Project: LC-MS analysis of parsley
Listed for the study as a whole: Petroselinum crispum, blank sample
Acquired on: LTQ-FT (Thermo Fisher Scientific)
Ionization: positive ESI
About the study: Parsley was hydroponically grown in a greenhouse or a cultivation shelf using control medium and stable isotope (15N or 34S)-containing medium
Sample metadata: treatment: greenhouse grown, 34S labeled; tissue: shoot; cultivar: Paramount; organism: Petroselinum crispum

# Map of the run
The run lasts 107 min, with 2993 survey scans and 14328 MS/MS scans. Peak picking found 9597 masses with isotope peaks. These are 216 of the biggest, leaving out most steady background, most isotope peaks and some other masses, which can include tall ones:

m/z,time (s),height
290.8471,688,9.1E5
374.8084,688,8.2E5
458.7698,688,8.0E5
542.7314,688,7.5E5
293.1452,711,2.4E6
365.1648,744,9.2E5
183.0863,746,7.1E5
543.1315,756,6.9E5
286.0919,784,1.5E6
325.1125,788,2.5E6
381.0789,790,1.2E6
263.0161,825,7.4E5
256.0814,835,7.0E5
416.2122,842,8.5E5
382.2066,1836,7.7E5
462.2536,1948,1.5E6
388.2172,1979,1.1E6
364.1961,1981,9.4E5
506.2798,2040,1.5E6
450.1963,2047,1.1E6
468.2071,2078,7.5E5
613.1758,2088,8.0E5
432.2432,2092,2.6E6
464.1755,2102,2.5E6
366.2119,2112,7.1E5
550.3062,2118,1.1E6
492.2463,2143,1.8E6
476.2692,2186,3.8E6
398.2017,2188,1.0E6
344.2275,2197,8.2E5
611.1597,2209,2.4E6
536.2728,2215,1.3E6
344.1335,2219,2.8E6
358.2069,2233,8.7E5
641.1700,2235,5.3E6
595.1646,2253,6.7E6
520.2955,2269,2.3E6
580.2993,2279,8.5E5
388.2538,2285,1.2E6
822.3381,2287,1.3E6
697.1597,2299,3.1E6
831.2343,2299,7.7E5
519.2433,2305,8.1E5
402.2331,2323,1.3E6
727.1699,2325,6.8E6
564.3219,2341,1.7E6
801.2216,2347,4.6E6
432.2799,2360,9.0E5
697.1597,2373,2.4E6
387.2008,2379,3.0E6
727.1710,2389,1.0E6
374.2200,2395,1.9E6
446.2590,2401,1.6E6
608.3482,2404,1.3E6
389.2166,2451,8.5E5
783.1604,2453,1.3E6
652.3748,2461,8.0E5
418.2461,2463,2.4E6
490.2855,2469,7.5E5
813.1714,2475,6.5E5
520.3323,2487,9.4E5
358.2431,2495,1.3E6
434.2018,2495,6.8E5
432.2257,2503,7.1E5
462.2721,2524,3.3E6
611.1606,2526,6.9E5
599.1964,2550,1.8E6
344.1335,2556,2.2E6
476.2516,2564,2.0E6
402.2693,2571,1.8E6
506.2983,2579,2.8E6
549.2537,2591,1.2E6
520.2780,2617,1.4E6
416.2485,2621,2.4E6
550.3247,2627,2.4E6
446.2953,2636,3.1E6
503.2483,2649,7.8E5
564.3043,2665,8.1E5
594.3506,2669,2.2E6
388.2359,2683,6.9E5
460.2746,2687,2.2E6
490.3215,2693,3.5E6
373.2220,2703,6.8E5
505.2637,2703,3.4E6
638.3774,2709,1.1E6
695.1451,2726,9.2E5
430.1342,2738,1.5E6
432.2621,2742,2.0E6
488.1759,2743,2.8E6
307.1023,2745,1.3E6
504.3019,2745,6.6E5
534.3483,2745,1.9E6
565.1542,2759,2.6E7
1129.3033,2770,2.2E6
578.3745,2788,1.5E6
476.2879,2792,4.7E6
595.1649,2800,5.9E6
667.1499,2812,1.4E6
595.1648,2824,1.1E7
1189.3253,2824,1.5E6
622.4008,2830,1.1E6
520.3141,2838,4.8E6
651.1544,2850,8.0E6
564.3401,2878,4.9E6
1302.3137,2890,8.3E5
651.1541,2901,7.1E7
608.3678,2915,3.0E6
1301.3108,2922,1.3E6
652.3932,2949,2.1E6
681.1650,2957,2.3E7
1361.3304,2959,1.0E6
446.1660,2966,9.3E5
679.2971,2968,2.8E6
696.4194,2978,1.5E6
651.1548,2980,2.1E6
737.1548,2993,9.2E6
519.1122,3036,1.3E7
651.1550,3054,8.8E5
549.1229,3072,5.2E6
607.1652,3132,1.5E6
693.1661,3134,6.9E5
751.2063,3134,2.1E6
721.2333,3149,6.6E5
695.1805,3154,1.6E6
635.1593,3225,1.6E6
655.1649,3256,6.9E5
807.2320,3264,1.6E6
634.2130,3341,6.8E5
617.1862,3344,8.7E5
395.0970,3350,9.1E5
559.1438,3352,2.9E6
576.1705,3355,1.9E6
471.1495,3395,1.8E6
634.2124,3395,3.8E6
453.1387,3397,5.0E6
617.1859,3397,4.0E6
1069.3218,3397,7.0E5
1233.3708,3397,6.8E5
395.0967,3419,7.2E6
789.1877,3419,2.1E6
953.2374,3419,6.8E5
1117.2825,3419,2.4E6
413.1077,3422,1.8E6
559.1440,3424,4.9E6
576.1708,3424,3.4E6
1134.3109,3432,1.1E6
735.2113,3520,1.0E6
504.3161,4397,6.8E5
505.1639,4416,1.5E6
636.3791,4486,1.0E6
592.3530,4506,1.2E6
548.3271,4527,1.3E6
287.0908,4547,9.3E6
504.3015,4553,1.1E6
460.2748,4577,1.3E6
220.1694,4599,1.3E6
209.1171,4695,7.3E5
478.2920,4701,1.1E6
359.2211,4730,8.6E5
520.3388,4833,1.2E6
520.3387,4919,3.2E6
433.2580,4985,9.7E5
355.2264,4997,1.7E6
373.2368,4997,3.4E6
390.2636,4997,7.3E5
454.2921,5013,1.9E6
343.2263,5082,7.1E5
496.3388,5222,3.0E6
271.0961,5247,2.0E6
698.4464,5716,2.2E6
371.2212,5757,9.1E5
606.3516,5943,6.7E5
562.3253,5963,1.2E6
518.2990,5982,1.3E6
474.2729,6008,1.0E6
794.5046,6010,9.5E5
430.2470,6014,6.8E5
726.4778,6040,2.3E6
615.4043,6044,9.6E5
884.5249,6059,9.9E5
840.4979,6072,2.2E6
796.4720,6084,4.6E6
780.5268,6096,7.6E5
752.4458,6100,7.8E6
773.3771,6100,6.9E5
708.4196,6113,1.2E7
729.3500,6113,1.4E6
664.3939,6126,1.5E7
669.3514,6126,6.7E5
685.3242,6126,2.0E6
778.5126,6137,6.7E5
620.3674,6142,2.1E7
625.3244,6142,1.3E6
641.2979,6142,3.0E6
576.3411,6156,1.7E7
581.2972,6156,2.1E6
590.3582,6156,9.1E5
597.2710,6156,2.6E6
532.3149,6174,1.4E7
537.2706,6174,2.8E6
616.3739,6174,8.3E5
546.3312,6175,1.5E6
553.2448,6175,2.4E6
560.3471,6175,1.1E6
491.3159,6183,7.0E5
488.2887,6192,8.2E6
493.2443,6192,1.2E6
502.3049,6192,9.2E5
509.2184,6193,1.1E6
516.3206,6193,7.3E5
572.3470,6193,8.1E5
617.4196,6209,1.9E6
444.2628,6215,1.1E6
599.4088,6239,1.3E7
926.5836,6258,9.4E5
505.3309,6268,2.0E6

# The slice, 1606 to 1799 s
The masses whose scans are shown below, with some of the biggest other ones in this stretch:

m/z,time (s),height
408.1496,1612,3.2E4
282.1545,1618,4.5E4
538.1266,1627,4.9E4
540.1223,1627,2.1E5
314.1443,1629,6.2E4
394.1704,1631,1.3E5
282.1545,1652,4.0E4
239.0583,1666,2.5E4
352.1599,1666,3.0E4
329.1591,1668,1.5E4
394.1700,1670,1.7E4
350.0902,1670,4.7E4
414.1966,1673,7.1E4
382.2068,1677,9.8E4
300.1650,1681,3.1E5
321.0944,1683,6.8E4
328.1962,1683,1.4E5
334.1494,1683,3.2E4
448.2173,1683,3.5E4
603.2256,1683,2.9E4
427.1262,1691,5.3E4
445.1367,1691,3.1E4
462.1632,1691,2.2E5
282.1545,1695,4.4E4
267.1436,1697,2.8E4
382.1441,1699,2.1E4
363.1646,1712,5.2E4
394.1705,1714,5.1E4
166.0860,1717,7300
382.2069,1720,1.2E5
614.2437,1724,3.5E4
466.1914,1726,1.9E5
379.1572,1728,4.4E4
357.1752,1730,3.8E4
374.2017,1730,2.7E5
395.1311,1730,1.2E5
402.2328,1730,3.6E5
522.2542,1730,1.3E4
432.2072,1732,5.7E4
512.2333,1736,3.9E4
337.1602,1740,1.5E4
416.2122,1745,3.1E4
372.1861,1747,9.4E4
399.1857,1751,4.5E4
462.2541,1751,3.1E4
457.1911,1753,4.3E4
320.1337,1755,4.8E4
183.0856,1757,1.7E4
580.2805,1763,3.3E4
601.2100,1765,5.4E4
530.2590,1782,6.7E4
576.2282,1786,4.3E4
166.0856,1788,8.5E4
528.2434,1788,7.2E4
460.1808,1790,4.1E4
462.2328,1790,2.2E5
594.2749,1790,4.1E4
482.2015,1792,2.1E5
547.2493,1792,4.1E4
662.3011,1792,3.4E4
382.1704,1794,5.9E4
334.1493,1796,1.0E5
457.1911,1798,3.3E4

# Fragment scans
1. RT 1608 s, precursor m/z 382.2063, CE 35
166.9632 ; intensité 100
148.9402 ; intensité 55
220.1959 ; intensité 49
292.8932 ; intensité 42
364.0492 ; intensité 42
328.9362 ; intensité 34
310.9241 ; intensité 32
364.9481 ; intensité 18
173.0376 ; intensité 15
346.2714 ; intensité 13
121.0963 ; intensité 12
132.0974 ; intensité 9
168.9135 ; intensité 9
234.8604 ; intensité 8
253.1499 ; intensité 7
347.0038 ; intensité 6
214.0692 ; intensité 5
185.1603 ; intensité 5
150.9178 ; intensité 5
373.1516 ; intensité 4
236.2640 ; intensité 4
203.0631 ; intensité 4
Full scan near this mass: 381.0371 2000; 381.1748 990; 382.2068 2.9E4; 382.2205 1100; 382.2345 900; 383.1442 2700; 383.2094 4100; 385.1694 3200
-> Best ion formula, uncertain: C16H32NO9+. This scan alone may not settle the call. Much of the strong signal is not assigned to this ion.

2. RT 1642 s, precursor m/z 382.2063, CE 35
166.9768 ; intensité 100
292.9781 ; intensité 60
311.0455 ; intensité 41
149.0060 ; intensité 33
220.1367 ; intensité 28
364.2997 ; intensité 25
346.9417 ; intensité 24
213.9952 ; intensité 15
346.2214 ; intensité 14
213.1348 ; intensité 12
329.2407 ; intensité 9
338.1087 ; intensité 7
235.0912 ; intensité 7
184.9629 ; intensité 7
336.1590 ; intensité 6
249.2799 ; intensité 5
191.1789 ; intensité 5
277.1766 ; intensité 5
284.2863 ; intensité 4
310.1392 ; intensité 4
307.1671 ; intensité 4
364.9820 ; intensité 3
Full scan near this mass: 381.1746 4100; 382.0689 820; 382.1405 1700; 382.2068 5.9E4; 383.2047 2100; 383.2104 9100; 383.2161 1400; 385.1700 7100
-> Ion formula C16H32NO9+; adduct and structure open. This scan alone may not settle the call. Much of the strong signal is not assigned to this ion.

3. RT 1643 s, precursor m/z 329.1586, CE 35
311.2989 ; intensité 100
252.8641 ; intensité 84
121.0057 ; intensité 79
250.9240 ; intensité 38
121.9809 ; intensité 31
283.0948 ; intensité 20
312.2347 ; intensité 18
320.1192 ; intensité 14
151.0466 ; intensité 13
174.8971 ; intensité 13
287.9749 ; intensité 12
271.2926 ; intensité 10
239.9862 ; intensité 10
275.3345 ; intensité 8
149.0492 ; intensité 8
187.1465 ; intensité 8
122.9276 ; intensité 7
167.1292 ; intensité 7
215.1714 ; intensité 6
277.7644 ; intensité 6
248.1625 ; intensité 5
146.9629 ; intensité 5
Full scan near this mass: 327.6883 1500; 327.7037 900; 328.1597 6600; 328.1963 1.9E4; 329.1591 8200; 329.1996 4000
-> Best ion formula, uncertain: C16H25O7+. Possibly formed in the source. Much of the strong signal is not assigned to this ion.

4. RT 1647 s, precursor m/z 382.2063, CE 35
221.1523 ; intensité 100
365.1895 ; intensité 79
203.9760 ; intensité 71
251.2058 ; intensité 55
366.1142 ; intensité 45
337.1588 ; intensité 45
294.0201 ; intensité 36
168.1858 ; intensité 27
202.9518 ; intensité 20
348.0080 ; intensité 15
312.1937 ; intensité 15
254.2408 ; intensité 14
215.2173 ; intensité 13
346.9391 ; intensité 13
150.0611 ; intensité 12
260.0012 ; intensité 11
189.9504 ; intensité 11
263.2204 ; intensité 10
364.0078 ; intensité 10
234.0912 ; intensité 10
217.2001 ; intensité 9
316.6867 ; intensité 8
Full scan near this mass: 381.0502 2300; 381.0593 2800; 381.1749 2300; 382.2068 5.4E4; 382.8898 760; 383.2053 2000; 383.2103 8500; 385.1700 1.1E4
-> Ion formula C16H32NO9+; adduct and structure open. This scan alone may not settle the call. Much of the strong signal is not assigned to this ion.

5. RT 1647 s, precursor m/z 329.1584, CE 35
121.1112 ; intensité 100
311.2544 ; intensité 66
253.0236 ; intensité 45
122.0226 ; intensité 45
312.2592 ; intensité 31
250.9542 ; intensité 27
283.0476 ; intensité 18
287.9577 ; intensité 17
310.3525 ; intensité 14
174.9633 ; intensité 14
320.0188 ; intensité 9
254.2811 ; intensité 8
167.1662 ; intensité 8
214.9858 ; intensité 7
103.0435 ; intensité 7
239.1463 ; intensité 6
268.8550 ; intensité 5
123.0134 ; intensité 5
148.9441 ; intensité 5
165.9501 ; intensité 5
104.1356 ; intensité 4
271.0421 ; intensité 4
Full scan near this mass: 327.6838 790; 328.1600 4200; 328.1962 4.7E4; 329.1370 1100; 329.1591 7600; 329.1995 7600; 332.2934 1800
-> Best ion formula, uncertain: C16H25O7+. Possibly formed in the source. Much of the strong signal is not assigned to this ion. The spectrum may be mixed.

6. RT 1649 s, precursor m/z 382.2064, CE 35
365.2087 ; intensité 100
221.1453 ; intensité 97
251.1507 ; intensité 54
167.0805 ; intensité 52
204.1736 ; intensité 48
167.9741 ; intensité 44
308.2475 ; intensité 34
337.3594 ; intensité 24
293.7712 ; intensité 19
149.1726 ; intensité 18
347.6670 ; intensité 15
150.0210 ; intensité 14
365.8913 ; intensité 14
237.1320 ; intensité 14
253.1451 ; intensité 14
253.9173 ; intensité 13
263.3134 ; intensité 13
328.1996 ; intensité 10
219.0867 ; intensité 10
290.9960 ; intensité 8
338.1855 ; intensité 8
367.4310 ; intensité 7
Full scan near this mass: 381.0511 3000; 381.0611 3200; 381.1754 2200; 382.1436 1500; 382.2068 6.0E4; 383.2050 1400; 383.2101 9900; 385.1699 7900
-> Ion formula C16H32NO9+; adduct and structure open. This scan alone may not settle the call. Much of the strong signal is not assigned to this ion.

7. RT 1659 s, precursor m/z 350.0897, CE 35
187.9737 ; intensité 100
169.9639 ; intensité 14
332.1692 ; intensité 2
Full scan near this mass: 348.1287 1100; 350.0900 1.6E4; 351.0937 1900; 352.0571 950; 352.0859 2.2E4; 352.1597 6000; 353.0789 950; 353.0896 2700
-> Tentative formulas, best first: C16H17ClN3O4+ 0.61. If right, neutral C16H16ClN3O4, [M+H]+.

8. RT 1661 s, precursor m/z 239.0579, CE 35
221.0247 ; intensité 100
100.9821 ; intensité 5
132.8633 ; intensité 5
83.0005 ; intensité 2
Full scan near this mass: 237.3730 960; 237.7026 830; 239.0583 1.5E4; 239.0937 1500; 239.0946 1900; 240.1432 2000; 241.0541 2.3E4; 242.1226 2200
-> Tentative formulas, best first: C11H12ClN2O2+ 0.76. If right, neutral C11H11ClN2O2, [M+H]+.

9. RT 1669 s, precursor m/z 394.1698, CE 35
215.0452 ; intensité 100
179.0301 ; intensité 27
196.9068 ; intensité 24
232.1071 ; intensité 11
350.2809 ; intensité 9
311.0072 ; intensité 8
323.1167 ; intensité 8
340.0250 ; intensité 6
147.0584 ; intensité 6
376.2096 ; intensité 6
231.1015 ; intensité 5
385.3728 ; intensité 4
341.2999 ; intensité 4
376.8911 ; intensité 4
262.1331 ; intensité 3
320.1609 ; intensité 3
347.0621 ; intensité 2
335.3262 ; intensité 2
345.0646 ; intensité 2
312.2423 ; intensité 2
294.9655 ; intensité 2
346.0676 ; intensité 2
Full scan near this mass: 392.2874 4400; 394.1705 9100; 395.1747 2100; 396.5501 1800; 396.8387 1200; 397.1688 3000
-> Best ion formula, uncertain: C14H29NNaO10+. Another ion of the same compound would help confirm this.

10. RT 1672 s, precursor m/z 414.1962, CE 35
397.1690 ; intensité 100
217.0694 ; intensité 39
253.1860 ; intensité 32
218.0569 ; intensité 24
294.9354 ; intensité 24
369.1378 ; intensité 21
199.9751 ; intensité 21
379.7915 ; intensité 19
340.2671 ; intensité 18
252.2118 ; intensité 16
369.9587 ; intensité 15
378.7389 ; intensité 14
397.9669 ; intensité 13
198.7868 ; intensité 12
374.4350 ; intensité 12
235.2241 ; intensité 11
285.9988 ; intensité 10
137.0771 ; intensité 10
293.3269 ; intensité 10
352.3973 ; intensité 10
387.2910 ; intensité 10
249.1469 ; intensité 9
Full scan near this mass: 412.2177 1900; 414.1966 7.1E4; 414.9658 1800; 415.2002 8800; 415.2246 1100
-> Precursor loses NH3 to 397.1690, C2H7N to 369.1378.

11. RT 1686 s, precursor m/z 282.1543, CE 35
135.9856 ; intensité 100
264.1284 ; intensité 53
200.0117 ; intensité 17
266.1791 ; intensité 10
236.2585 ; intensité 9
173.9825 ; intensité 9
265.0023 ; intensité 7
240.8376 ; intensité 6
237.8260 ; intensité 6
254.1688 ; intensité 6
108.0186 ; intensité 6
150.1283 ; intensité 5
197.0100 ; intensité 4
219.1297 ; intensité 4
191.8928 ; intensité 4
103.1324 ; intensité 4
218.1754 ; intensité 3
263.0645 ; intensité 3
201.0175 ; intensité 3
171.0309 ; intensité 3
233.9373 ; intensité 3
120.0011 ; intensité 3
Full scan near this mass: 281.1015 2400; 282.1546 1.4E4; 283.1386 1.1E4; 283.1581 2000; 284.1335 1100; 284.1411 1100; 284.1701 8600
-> Not annotated.

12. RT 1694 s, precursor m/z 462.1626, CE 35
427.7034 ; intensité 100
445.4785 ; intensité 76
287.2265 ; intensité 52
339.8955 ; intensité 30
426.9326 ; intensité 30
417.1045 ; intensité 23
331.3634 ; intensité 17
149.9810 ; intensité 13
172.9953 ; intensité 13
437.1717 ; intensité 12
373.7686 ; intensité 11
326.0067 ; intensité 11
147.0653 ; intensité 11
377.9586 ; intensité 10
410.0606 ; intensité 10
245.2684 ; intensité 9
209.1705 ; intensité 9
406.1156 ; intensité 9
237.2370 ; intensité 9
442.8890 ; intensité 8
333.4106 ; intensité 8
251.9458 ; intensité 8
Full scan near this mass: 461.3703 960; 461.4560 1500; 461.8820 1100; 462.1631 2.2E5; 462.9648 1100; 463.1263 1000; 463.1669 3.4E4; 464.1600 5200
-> Precursor loses C2H7N to 417.1045.

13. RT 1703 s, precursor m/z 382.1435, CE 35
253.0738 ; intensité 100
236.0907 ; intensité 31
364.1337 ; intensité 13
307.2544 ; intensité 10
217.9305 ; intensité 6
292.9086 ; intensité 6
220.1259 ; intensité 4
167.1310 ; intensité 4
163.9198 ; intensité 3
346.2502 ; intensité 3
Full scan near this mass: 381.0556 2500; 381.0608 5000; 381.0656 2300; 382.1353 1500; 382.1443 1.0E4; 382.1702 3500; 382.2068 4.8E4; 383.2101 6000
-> Likely fendosal, O=C(O)c1cc(-n2c(-c3ccccc3)cc3c2CCc2ccccc2-3)ccc1O (C25H19NO3, [M+H]+). (p = 0.74) The spectrum may be mixed.
Ranked candidates for C25H19NO3 [M+H]+: fendosal, O=C(O)c1cc(-n2c(-c3ccccc3)cc3c2CCc2ccccc2-3)ccc1O: 0.74; not listed: 0.26
Annotated peaks: 253.0738: C15H11NO3+•; 364.1337: C25H18NO2+ (loss of H2O)

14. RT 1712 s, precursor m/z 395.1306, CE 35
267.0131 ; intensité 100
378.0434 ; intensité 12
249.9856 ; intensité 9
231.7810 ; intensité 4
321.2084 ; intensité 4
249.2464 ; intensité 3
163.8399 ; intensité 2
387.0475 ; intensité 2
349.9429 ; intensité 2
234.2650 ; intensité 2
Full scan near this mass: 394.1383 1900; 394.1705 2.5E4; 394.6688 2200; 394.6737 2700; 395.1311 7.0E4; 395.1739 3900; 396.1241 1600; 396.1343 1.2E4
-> Unassigned.

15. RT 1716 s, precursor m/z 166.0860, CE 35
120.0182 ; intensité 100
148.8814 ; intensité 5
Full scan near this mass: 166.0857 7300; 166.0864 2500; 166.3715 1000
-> Best ion formula, uncertain: C9H12NO2+. Much of the strong signal is not assigned to this ion.

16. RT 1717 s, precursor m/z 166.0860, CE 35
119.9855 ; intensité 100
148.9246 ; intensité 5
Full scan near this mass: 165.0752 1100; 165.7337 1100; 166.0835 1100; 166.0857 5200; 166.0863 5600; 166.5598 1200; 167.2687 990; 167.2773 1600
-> Best ion formula, uncertain: C9H12NO2+. This scan alone may not settle the call. Much of the strong signal is not assigned to this ion. The spectrum may be mixed.

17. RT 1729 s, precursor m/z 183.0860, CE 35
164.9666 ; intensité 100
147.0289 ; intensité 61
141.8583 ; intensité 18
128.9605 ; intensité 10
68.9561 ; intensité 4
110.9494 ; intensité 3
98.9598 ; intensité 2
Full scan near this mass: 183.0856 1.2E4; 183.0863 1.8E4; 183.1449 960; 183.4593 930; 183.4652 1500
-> Best ion formula, uncertain: C6H15O6+. This scan alone may not settle the call. Much of the strong signal is not assigned to this ion.

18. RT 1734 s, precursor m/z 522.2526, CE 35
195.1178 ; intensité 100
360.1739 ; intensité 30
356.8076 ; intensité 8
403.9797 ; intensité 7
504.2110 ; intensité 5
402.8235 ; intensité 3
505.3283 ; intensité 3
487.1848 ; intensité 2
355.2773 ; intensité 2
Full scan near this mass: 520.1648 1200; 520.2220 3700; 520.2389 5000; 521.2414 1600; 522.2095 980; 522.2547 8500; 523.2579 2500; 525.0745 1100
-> Tentative formulas, best first: C27H42NO5P2+ 0.16.

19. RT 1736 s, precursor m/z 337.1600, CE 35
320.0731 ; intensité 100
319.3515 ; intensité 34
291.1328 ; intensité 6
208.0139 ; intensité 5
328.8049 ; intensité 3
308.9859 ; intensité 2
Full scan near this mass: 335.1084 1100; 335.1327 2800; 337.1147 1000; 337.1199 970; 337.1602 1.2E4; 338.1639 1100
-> Best ion formula, uncertain: C13H25N2O8+. Another ion of the same compound would help confirm this. Much of the strong signal is not assigned to this ion.

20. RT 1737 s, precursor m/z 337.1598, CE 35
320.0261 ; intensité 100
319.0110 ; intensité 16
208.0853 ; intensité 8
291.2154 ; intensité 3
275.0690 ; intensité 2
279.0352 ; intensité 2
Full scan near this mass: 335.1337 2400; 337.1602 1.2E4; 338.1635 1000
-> Best ion formula, uncertain: C13H25N2O8+. Another ion of the same compound would help confirm this. Much of the strong signal is not assigned to this ion.

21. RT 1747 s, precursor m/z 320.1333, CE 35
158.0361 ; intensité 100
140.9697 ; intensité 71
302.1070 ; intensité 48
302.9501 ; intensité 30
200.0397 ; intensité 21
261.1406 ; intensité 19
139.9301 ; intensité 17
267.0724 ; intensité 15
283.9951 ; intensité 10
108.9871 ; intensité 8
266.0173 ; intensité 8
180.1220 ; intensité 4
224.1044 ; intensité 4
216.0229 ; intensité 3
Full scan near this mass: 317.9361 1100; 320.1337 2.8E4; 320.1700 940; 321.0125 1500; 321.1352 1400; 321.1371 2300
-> Best ion formula, uncertain: C13H22NO8+. This scan alone may not settle the call. Much of the strong signal is not assigned to this ion.

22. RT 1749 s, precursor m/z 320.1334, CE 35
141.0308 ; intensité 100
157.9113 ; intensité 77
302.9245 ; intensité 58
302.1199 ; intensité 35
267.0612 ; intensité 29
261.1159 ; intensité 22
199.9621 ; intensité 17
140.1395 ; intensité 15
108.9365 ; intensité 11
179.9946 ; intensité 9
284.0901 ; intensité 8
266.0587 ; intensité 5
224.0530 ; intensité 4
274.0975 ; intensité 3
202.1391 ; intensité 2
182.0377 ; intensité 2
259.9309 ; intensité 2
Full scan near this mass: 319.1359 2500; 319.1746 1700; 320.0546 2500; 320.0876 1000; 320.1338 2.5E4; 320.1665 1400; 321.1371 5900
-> Best ion formula, uncertain: C13H22NO8+. This scan alone may not settle the call. Much of the strong signal is not assigned to this ion.

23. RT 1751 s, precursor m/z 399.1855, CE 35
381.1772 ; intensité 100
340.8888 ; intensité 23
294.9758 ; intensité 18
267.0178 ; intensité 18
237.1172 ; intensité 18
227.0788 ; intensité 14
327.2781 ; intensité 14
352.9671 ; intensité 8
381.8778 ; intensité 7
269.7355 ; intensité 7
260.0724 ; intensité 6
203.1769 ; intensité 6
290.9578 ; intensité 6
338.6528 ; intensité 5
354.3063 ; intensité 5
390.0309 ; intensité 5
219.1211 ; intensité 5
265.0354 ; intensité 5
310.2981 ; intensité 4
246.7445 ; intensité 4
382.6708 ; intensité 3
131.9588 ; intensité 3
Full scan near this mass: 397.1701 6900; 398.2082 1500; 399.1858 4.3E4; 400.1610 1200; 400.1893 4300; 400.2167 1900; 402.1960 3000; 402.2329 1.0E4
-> Tentative formulas, best first: C16H31O11+ 0.36.

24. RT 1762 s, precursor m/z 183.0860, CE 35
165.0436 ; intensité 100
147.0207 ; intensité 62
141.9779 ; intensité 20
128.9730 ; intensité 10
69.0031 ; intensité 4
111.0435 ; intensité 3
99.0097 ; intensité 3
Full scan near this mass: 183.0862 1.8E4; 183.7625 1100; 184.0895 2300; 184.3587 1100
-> Ion formula C6H15O6+; adduct and structure open. This scan alone may not settle the call. Much of the strong signal is not assigned to this ion.

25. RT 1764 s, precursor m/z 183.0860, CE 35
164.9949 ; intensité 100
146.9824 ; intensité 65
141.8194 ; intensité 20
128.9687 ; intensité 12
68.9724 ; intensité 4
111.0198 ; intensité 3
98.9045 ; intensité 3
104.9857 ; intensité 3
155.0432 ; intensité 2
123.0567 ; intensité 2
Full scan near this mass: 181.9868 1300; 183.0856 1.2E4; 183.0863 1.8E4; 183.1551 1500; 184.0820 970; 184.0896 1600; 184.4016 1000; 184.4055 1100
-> Ion formula C6H15O6+; adduct and structure open. This scan alone may not settle the call. Much of the strong signal is not assigned to this ion.

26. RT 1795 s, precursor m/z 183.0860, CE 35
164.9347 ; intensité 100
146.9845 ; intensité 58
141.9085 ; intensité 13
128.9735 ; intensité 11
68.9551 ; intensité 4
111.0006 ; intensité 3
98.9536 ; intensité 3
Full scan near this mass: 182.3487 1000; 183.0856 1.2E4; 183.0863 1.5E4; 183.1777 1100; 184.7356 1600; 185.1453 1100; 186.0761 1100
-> Best ion formula, uncertain: C6H15O6+. Much of the strong signal is not assigned to this ion.

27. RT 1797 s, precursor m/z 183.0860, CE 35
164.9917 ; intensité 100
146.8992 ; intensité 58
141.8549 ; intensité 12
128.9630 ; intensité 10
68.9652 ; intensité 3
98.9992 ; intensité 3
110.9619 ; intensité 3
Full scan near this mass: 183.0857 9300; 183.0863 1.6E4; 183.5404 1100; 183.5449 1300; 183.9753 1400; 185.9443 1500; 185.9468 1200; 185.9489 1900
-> Ion formula C6H15O6+; adduct and structure open. This scan alone may not settle the call. Much of the strong signal is not assigned to this ion.

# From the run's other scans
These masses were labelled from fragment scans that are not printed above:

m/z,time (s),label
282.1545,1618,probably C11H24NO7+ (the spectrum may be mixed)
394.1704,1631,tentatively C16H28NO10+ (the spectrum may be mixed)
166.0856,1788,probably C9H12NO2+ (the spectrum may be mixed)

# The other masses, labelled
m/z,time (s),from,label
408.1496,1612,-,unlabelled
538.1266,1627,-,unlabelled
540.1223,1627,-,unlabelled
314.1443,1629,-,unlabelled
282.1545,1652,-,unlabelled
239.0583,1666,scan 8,unlabelled
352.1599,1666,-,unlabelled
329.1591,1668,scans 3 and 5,tentatively C16H25O7+ (the spectrum may be mixed)
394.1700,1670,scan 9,tentatively C14H29NNaO10+
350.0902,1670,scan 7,unlabelled
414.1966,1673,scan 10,unlabelled
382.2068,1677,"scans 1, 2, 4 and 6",tentatively C16H32NO9+ (the spectrum may be mixed)
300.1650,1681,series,"likely a PEG-type polymer or detergent, one of a series with steps of C2H4O"
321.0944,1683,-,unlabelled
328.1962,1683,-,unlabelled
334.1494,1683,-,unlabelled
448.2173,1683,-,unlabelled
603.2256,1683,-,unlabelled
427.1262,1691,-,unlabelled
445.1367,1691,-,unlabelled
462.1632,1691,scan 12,unlabelled
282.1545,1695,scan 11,unlabelled
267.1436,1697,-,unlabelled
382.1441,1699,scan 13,"likely fendosal, C25H19NO3 [M+H]+ (the spectrum may be mixed)"
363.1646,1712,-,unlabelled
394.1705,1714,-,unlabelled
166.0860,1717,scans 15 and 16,tentatively C9H12NO2+ (the spectrum may be mixed)
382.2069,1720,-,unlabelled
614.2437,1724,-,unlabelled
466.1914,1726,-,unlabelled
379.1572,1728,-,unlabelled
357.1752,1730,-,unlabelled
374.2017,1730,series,"likely a PEG-type polymer or detergent, one of a series with steps of C2H4O"
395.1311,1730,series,"likely a PEG-type polymer or detergent, one of a series with steps of C2H4O"
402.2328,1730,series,"likely a PEG-type polymer or detergent, one of a series with steps of C2H4O"
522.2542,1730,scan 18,unlabelled
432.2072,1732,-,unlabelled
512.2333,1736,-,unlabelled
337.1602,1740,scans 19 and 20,tentatively C13H25N2O8+ (the spectrum may be mixed)
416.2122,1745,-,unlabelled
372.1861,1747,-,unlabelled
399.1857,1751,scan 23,unlabelled
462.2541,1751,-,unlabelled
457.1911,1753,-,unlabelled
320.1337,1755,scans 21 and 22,tentatively C13H22NO8+ (the spectrum may be mixed)
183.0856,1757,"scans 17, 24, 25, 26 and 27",tentatively C6H15O6+ (the spectrum may be mixed)
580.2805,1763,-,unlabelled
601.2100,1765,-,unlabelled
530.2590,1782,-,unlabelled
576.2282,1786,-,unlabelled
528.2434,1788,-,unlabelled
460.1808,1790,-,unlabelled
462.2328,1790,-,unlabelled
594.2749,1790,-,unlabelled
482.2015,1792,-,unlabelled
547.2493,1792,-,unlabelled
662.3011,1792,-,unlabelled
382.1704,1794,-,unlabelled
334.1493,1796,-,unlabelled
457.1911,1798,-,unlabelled